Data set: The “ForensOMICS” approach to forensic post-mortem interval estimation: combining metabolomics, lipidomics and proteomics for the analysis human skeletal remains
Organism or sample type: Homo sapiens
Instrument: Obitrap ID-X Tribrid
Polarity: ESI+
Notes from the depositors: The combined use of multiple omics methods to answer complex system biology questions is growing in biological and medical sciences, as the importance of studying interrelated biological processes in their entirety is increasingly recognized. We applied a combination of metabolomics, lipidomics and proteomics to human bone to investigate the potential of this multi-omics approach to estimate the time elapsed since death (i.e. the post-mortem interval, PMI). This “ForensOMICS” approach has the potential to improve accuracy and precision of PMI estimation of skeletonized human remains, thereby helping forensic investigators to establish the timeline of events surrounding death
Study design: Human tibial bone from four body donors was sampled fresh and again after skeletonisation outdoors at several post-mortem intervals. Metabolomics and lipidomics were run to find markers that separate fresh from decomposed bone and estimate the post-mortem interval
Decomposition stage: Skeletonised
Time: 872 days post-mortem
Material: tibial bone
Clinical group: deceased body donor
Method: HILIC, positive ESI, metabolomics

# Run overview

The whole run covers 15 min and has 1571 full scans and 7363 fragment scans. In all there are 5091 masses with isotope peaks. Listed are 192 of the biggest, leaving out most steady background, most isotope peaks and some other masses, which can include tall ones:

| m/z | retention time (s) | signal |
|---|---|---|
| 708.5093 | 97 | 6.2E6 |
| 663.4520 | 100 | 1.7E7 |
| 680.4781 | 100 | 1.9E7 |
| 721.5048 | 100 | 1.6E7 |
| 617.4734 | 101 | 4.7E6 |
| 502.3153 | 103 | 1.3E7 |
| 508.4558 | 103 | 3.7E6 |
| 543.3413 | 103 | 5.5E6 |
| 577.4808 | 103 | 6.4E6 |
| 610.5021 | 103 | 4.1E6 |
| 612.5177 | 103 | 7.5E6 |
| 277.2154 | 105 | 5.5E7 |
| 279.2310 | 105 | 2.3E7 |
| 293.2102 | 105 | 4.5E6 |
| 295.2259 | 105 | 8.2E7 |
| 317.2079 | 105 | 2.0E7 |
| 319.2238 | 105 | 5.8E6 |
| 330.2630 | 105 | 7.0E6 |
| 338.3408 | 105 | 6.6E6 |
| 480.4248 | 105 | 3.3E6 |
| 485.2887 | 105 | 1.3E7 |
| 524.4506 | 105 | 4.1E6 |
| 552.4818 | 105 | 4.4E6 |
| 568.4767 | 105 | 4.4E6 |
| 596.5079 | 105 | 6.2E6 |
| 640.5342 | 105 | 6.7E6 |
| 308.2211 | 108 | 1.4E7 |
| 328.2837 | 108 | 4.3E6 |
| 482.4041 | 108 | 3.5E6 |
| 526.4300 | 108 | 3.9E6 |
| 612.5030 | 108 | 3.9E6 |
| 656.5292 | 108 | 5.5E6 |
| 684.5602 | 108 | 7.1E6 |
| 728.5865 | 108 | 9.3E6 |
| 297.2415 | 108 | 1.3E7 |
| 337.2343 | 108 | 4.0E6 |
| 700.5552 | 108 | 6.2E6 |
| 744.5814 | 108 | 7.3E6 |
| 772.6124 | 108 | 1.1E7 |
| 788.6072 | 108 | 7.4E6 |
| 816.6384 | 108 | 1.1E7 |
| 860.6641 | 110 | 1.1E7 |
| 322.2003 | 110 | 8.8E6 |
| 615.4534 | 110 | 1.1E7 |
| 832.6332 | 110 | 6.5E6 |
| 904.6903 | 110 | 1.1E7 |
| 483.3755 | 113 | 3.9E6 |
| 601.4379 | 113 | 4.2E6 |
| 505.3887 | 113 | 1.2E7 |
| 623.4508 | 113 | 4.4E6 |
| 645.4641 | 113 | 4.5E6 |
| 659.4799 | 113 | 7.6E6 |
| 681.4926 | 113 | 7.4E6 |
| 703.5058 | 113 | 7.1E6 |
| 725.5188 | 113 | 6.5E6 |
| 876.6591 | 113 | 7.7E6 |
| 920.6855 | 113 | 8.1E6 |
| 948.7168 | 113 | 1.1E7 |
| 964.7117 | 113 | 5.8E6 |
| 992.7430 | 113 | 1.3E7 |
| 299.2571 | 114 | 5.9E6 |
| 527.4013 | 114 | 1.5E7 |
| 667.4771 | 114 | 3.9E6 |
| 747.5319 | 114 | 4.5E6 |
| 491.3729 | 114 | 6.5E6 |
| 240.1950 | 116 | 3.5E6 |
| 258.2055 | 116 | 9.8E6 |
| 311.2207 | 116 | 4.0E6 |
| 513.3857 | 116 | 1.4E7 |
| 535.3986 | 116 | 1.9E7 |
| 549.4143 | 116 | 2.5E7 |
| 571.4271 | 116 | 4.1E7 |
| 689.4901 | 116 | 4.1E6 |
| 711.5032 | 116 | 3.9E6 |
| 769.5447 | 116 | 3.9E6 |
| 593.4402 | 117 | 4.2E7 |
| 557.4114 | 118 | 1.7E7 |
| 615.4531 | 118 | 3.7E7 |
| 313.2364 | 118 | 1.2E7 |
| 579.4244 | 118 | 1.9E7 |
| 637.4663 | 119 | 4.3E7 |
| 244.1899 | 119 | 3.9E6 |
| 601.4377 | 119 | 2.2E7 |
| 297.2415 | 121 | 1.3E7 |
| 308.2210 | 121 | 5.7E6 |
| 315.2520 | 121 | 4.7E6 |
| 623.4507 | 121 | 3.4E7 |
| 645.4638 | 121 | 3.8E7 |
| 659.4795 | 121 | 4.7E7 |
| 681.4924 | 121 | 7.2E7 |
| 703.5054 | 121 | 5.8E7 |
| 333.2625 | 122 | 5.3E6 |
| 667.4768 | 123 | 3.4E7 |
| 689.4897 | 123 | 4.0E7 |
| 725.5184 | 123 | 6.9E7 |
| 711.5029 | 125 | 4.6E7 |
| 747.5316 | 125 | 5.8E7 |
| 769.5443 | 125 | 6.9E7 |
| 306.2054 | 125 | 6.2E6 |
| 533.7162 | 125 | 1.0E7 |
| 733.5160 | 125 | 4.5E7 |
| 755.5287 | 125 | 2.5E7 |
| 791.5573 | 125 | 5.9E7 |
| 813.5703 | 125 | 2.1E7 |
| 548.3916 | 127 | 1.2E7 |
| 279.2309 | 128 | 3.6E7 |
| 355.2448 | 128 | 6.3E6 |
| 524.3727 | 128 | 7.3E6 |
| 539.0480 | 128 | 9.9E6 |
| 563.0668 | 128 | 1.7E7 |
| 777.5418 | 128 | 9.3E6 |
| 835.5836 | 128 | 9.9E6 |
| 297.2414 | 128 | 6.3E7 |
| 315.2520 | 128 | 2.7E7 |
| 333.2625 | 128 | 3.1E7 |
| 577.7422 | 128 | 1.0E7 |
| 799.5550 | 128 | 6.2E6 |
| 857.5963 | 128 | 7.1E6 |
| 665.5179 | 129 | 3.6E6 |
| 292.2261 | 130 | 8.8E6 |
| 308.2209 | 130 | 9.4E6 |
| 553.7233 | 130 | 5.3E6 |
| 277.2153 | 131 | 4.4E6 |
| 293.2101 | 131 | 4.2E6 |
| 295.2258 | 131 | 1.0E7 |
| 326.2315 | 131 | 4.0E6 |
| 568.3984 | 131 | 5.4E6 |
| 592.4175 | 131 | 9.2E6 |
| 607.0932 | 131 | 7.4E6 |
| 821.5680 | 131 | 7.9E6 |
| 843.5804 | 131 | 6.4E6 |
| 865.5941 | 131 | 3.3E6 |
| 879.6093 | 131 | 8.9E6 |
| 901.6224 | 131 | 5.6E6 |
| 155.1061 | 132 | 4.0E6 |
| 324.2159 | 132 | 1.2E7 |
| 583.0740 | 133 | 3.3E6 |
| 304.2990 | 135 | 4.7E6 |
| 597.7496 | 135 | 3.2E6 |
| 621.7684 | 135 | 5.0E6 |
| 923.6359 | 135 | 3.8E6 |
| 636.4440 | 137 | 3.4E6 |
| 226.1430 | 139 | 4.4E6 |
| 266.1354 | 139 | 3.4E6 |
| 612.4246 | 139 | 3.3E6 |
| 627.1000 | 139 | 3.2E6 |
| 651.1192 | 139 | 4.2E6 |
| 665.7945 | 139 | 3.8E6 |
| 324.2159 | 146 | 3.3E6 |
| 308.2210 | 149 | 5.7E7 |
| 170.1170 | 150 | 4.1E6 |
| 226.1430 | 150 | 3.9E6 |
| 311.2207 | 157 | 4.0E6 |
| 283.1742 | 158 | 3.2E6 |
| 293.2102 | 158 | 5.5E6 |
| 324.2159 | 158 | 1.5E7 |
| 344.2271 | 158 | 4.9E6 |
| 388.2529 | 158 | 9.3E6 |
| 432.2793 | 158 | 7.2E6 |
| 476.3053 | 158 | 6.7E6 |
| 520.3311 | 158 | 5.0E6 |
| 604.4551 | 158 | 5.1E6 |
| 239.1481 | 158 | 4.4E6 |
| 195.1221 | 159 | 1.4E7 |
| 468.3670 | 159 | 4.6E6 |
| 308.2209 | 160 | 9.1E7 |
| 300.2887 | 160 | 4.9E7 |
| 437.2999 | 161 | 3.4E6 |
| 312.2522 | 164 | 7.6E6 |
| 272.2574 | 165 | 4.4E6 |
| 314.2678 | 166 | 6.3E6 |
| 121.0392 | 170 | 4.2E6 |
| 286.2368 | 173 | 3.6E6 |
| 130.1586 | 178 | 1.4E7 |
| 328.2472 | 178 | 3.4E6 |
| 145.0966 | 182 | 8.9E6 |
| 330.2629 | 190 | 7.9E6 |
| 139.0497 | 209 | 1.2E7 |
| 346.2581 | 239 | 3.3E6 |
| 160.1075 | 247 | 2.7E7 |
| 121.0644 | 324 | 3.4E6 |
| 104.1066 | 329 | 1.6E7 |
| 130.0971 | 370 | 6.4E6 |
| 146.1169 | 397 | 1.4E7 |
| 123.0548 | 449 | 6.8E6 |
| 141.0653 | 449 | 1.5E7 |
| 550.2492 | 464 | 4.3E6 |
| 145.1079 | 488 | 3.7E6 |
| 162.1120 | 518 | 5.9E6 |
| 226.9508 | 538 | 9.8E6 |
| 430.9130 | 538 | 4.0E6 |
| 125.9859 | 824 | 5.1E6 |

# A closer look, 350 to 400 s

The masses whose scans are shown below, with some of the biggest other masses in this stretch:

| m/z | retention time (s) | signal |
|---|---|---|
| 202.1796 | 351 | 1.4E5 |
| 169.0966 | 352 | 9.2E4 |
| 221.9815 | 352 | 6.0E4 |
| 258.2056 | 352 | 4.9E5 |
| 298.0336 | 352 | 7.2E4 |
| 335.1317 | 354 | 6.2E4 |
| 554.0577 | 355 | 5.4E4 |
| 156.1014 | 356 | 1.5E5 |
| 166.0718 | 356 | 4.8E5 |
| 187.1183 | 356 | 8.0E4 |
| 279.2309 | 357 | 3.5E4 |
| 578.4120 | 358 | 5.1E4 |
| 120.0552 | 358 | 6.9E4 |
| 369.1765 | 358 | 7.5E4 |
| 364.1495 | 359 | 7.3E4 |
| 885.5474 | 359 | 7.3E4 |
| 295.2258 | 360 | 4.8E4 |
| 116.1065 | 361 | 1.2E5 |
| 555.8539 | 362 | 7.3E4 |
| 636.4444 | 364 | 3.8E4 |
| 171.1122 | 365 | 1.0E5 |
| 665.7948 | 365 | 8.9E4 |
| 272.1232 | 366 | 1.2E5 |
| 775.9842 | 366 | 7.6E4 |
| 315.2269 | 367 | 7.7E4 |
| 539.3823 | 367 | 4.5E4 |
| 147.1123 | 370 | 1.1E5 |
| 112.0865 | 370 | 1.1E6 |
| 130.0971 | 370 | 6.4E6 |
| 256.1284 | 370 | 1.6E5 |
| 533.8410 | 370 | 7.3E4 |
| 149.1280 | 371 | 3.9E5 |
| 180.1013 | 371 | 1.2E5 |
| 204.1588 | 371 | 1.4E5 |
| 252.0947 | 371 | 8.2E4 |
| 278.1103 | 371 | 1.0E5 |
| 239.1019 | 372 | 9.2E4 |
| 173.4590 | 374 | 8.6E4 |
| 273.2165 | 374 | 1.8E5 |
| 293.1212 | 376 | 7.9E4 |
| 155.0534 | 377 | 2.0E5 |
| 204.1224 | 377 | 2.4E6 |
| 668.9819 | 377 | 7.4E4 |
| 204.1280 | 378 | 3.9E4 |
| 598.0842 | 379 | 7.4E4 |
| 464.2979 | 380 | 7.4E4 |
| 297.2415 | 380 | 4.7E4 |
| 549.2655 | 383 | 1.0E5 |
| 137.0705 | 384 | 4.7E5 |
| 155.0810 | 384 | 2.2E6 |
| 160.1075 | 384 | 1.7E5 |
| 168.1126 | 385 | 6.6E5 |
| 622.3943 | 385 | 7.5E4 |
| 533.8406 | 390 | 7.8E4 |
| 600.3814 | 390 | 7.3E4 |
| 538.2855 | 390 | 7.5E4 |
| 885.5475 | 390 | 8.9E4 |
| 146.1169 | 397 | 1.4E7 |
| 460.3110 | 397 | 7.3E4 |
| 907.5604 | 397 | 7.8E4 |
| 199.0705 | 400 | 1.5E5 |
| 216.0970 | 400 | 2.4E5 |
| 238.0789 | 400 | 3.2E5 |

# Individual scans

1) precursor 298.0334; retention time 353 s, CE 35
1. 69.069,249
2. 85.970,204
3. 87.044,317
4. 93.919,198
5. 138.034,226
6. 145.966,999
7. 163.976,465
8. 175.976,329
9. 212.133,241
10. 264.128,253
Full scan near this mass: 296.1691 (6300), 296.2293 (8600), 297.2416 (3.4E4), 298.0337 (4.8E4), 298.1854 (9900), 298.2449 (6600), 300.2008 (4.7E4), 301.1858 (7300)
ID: Likely inorganic or metal-containing ion.

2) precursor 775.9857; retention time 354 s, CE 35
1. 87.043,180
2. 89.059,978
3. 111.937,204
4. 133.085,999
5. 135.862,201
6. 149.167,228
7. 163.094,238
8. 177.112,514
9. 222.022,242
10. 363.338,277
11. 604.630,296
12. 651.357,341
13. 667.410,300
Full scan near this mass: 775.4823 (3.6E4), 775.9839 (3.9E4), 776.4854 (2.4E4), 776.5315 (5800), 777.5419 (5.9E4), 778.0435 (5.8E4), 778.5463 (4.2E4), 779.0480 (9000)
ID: No confident match or formula. The spectrum may be mixed.

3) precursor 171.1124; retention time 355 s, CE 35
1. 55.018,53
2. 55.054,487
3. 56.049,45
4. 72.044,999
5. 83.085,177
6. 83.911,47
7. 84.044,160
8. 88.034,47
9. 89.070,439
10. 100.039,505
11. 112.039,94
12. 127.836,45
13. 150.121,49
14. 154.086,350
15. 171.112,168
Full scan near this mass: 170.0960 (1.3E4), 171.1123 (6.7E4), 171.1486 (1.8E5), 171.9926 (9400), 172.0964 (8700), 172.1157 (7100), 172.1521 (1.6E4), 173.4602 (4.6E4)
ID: C8H15N2O2+; most likely C8H14N2O2 as [M+H]+. No structure assigned. The spectrum may be mixed.
Assigned peaks: m/z 55.018 C3H3O+ | m/z 55.054 C4H7+ | m/z 56.049 C3H6N+ | m/z 72.044 C3H6NO+ (loss of C5H9NO) | m/z 83.085 C6H11+ (loss of C2H4N2O2) | m/z 84.044 C4H6NO+ (loss of C4H9NO) | m/z 89.070 C3H9N2O+ (loss of C5H6O) | m/z 100.039 C4H6NO2+ (loss of C4H9N) | m/z 112.039 C5H6NO2+ (loss of C3H9N) | m/z 154.086 C8H12NO2+ (loss of NH3) | m/z 171.112 C8H15N2O2+ precursor

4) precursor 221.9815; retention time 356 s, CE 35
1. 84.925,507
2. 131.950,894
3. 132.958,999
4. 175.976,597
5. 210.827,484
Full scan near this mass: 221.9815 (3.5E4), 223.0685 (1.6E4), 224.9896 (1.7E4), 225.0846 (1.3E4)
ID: Likely inorganic or metal-containing ion.

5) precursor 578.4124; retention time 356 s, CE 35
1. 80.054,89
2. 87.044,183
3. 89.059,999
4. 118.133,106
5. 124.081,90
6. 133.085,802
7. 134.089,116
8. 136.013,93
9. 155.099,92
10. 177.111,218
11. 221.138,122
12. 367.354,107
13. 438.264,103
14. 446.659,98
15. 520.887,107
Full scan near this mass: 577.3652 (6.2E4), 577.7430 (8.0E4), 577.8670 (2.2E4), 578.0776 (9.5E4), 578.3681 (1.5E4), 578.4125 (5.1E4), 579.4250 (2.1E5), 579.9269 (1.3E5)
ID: No confident match or formula. The spectrum may be mixed.

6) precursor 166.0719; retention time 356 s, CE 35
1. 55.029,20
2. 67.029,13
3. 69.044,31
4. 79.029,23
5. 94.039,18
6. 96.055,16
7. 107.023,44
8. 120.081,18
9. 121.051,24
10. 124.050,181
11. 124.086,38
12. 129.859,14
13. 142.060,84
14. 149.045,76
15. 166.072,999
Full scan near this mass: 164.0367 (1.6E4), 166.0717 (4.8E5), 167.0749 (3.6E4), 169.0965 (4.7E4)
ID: [M+H]+ of C6H7N5O; best candidate, uncertain: 7-MeG, Cn1cnc2nc(N)nc(O)c21. Likely class: Imidazopyrimidines.
Assigned peaks: m/z 55.029 C2H3N2+ | m/z 67.029 C3H3N2+ (loss of C3H5N3O) | m/z 69.044 C3H5N2+ (loss of C3H3N3O) | m/z 79.029 C4H3N2+ (loss of C2H5N3O) | m/z 94.039 C4H4N3+ (loss of C2H4N2O) | m/z 96.055 C4H6N3+ (loss of C2H2N2O) | m/z 107.023 C5H3N2O+ (loss of CH5N3) | m/z 121.051 C5H5N4+ (loss of CH3NO) | m/z 124.050 C5H6N3O+ (loss of CH2N2) | m/z 149.045 C6H5N4O+ (loss of NH3) | m/z 166.072 C6H8N5O+ precursor
Candidates for C6H7N5O [M+H]+, with the chance of each: 7-MeG, Cn1cnc2nc(N)nc(O)c21, p=0.68 | 9-Methylguanine, Cn1cnc2c(O)nc(N)nc21, p=0.06 | none of these, p=0.26

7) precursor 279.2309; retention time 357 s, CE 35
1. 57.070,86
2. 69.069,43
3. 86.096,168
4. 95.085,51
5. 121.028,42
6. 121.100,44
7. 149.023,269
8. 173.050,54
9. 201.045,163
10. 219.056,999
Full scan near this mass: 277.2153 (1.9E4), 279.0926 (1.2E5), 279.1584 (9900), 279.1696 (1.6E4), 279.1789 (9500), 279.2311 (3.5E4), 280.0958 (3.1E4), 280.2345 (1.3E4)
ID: No annotation. The spectrum may be mixed.

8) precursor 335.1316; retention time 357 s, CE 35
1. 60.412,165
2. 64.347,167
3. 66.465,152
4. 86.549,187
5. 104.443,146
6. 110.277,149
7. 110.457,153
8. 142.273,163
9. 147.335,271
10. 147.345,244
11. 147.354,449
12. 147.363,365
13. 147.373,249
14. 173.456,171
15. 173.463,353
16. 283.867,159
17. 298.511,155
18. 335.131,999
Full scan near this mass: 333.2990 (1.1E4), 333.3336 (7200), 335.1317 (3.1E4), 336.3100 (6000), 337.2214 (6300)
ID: Tentative composition C13H20N4NaO5+. A better scan would help confirm this. Much of the strong signal is not assigned to this ion.

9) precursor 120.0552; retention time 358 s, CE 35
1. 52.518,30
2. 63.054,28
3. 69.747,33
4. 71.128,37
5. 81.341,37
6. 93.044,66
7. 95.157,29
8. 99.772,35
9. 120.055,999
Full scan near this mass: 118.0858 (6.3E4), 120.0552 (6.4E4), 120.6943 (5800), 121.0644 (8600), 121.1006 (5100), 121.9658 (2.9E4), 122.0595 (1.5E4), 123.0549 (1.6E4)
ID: The ion is C6H6N3+. A better scan would help confirm this.

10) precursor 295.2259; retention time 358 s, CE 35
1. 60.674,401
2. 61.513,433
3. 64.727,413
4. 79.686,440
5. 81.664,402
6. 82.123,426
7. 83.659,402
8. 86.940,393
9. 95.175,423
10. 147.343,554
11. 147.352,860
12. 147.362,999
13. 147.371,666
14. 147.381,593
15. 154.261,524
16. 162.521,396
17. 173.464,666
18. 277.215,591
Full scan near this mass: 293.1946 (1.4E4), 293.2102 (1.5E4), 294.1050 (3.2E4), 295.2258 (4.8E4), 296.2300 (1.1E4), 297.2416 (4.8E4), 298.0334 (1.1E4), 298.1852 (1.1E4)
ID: Tentative composition C18H31O3+. A better scan would help confirm this. Much of the strong signal is not assigned to this ion.

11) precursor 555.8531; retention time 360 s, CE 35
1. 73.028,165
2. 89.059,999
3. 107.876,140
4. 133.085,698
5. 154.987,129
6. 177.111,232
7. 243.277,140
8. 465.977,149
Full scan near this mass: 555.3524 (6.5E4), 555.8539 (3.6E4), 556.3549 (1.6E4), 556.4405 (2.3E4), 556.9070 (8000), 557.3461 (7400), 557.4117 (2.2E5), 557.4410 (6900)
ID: Unassigned. The spectrum may be mixed.

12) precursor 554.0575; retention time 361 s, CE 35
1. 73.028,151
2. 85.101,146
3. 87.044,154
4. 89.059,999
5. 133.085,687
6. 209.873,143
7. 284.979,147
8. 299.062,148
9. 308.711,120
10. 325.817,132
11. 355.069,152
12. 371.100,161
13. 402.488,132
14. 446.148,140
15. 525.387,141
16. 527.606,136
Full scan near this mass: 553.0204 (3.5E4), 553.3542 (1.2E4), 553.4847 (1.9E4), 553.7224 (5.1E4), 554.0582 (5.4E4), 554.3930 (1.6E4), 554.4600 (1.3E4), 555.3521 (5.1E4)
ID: No confident match or formula. The spectrum may be mixed.

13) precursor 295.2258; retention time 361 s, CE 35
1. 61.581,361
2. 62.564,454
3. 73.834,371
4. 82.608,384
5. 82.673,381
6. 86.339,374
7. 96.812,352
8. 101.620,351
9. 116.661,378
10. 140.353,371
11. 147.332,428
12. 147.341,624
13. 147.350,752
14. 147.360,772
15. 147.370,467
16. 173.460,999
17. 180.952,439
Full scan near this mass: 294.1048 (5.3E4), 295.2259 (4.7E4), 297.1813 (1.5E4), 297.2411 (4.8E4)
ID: Tentative composition C18H31O3+. A better scan would help confirm this. Much of the strong signal is not assigned to this ion.

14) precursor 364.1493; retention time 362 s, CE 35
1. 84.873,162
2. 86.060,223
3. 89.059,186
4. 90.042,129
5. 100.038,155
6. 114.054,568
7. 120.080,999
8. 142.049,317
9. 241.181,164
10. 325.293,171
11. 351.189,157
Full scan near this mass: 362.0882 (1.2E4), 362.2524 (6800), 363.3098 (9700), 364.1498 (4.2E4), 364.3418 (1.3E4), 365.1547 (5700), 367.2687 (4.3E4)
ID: C17H22N3O6+; most likely C17H21N3O6 as [M+H]+. No structure assigned. A better scan would help confirm this.
Assigned peaks: m/z 86.060 C4H8NO+ | m/z 89.059 C4H9O2+ | m/z 100.038 C4H6NO2+ | m/z 114.054 C5H8NO2+ | m/z 120.080 C8H10N+ | m/z 142.049 C6H8NO3+
Candidates for C17H21N3O6 [M+H]+, with the chance of each: O=CN1CC(O)CC1C(=O)NCC(=O)NC(Cc1ccccc1)C(=O)O (in silico), p=0.17 | none of these, p=0.83

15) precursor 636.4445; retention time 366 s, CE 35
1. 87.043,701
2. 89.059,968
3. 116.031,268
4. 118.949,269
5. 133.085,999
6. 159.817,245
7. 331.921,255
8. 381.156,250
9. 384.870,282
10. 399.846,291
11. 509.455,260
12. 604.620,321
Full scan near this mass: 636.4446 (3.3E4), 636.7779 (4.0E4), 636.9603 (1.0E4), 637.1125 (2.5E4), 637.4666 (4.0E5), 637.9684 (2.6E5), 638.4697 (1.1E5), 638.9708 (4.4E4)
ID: Formula candidates: C36H62NO8+ 0.28. The spectrum may be mixed.

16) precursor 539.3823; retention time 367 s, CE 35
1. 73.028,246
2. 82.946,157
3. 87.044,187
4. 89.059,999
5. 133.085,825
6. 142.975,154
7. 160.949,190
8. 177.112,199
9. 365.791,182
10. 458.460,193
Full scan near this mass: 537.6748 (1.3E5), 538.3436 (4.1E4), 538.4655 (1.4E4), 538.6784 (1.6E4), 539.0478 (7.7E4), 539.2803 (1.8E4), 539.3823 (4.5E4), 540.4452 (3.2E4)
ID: Not annotated. The spectrum may be mixed.

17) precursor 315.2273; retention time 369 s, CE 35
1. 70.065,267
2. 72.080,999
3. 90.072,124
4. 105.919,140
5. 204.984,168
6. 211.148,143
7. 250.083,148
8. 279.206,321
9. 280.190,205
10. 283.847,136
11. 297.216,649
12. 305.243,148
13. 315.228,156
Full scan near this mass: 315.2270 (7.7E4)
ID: C16H31N2O4+; most likely C16H30N2O4 as [M+H]+. No structure assigned.
Assigned peaks: m/z 70.065 C4H8N+ | m/z 72.080 C4H10N+ | m/z 279.206 C16H27N2O2+ (loss of 2 H2O) | m/z 280.190 C16H26NO3+ (loss of H2O + NH3) | m/z 297.216 C16H29N2O3+ (loss of H2O) | m/z 315.228 C16H31N2O4+ precursor
Candidates for C16H30N2O4 [M+H]+, with the chance of each: NCCCCNC(=O)CCC(=O)CCCCCCCC(=O)O (in silico), p=0.12 | none of these, p=0.88

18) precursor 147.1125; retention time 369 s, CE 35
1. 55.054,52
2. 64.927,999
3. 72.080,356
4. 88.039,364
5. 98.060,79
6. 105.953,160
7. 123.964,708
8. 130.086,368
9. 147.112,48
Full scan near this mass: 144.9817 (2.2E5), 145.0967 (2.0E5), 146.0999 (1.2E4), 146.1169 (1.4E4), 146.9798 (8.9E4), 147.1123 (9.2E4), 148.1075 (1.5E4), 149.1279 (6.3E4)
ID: The ion is C6H15N2O2+. Much of the strong signal is not assigned to this ion.

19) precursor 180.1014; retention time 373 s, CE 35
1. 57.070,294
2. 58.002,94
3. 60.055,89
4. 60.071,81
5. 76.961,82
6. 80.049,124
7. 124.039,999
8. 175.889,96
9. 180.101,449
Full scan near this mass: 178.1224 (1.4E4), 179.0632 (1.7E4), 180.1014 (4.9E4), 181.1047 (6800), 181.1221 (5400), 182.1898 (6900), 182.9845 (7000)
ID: C10H14NO2+; most likely C10H13NO2 as [M+H]+. No structure assigned. Likely class: Pyridines and derivatives.
Assigned peaks: m/z 57.070 C4H9+ | m/z 80.049 C5H6N+ | m/z 124.039 C6H6NO2+ (loss of C4H8) | m/z 180.101 C10H14NO2+ precursor
Candidates for C10H13NO2 [M+H]+, with the chance of each: butyl pyridine-4-carboxylate, CCCCOC(=O)c1ccncc1, p=0.16 | Butyl pyridine-2-carboxylate, CCCCOC(=O)c1ccccn1, p=0.03 | none of these, p=0.81

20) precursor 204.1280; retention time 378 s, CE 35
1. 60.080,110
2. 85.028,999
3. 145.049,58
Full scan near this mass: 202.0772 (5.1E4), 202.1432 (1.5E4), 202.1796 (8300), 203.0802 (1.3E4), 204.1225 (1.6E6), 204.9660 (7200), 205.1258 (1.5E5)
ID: No confident match or formula. The spectrum may be mixed.

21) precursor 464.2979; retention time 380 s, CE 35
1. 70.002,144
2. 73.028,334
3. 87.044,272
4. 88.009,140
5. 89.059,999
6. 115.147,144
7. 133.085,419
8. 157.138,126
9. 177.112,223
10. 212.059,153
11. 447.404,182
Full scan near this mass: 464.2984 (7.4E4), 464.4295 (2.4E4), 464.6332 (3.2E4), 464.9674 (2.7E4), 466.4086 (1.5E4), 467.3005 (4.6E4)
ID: No confident match or formula.

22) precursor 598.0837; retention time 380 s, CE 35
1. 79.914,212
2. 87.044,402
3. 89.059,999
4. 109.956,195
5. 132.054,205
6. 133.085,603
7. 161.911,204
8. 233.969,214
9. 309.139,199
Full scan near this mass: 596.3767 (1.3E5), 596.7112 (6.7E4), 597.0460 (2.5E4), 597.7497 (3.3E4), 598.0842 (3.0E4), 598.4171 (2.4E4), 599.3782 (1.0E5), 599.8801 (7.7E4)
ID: No confident match or formula. The spectrum may be mixed.

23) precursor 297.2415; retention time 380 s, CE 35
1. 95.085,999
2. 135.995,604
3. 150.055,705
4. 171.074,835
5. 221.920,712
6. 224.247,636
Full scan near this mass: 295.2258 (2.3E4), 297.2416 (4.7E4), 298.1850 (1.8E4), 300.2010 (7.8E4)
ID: C18H33O3+; most likely C18H32O3 as [M+H]+. No structure assigned. Much of the strong signal is not assigned to this ion.

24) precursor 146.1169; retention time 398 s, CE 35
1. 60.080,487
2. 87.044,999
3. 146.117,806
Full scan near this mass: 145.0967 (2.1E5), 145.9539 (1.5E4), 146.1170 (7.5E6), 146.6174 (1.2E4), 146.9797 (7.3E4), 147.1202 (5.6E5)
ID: [M]+ of C7H16NO2; best candidate, uncertain: Deoxycarnitine, C[N+](C)(C)CCCC(=O)O.
Assigned peaks: m/z 60.080 C3H10N+ (loss of C4H6O2) | m/z 87.044 C4H7O2+ (loss of C3H9N) | m/z 146.117 C7H16NO2+ precursor
Candidates for C7H16NO2 [M]+, with the chance of each: Deoxycarnitine, C[N+](C)(C)CCCC(=O)O, p=0.67 | Acetylcholine, CC(=O)OCC[N+](C)(C)C, p=0.16 | none of these, p=0.17

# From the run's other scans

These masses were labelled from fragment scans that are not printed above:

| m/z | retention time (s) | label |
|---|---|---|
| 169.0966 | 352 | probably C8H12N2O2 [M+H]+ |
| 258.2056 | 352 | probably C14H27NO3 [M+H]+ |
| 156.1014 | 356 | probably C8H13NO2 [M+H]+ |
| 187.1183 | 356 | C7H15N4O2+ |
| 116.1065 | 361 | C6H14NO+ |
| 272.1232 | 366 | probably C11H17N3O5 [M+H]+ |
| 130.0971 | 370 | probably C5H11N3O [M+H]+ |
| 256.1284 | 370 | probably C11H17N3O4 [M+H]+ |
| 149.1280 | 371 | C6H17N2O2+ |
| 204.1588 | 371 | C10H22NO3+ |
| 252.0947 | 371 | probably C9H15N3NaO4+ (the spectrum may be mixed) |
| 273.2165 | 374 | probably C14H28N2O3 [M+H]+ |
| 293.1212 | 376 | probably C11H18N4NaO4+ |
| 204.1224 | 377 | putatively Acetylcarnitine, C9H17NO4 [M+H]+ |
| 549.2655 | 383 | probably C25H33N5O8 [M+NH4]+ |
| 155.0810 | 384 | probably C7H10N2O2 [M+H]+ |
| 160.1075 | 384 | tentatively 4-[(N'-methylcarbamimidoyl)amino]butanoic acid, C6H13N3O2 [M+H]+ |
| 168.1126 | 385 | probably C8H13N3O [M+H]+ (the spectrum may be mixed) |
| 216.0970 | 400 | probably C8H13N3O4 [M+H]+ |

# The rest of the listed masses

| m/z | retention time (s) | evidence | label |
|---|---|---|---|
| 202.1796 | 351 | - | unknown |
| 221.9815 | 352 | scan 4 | probably an inorganic or metal-containing ion |
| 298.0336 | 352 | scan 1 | probably an inorganic or metal-containing ion |
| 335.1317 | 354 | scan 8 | tentatively C13H20N4NaO5+ (the spectrum may be mixed) |
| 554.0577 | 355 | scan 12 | unknown |
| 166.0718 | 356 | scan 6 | tentatively 7-MeG, C6H7N5O [M+H]+ |
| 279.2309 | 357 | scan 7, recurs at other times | unknown (perhaps background, or a peak's tail) |
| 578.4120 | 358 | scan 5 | unknown |
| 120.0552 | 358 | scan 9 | probably C6H6N3+ |
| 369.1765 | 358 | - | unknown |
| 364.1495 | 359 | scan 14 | probably C17H21N3O6 [M+H]+ |
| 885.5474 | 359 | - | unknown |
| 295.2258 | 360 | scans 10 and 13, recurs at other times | tentatively C18H31O3+ (the spectrum may be mixed) (perhaps background, or a peak's tail) |
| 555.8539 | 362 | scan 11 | unknown |
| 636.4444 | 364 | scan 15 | unknown |
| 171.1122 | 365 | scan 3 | probably C8H14N2O2 [M+H]+ (the spectrum may be mixed) |
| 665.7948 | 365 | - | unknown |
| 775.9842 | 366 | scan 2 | unknown |
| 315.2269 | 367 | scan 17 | probably C16H30N2O4 [M+H]+ |
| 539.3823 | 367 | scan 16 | unknown |
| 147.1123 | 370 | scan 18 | probably C6H15N2O2+ (the spectrum may be mixed) |
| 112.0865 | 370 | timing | probably [M+H-H2O]+ of the molecule that gives 130.0971 (C5H11N3O) |
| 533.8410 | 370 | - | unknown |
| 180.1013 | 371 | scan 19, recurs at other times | probably C10H13NO2 [M+H]+ (perhaps background, or a peak's tail) |
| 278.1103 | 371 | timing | probably [M+Na]+ of the molecule that gives 256.1284 (C11H17N3O4) |
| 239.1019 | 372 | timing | probably [M+H-NH3]+ of the molecule that gives 256.1284 (C11H17N3O4) |
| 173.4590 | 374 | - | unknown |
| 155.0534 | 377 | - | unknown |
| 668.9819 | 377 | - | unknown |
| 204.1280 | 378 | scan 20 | unknown |
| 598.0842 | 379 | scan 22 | unknown |
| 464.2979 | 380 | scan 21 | unknown |
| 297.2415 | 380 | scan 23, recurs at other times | probably C18H32O3 [M+H]+ (the spectrum may be mixed) (perhaps background, or a peak's tail) |
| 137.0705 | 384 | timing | probably [M+H-H2O]+ of the molecule that gives 155.0810 (C7H10N2O2) |
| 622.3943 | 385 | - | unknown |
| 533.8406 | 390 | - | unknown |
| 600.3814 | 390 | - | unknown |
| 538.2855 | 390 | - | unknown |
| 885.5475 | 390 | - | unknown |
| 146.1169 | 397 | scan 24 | tentatively Deoxycarnitine, C7H16NO2 [M]+ |
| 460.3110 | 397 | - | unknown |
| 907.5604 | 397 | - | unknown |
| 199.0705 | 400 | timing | probably [M+H-NH3]+ of the molecule that gives 216.0970 (C8H13N3O4) |
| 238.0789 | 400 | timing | probably [M+Na]+ of the molecule that gives 216.0970 (C8H13N3O4) |

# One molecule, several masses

- At 370 s, 2 masses probably come from one molecule, C5H11N3O: 130.0971 [M+H]+ and 112.0865 [M+H-H2O]+.
- At 370 s, 3 masses probably come from one molecule, C11H17N3O4: 256.1284 [M+H]+, 278.1103 [M+Na]+ and 239.1019 [M+H-NH3]+.
- At 384 s, 2 masses probably come from one molecule, C7H10N2O2: 155.0810 [M+H]+ and 137.0705 [M+H-H2O]+.
- At 400 s, 3 masses probably come from one molecule, C8H13N3O4: 216.0970 [M+H]+, 238.0789 [M+Na]+ and 199.0705 [M+H-NH3]+.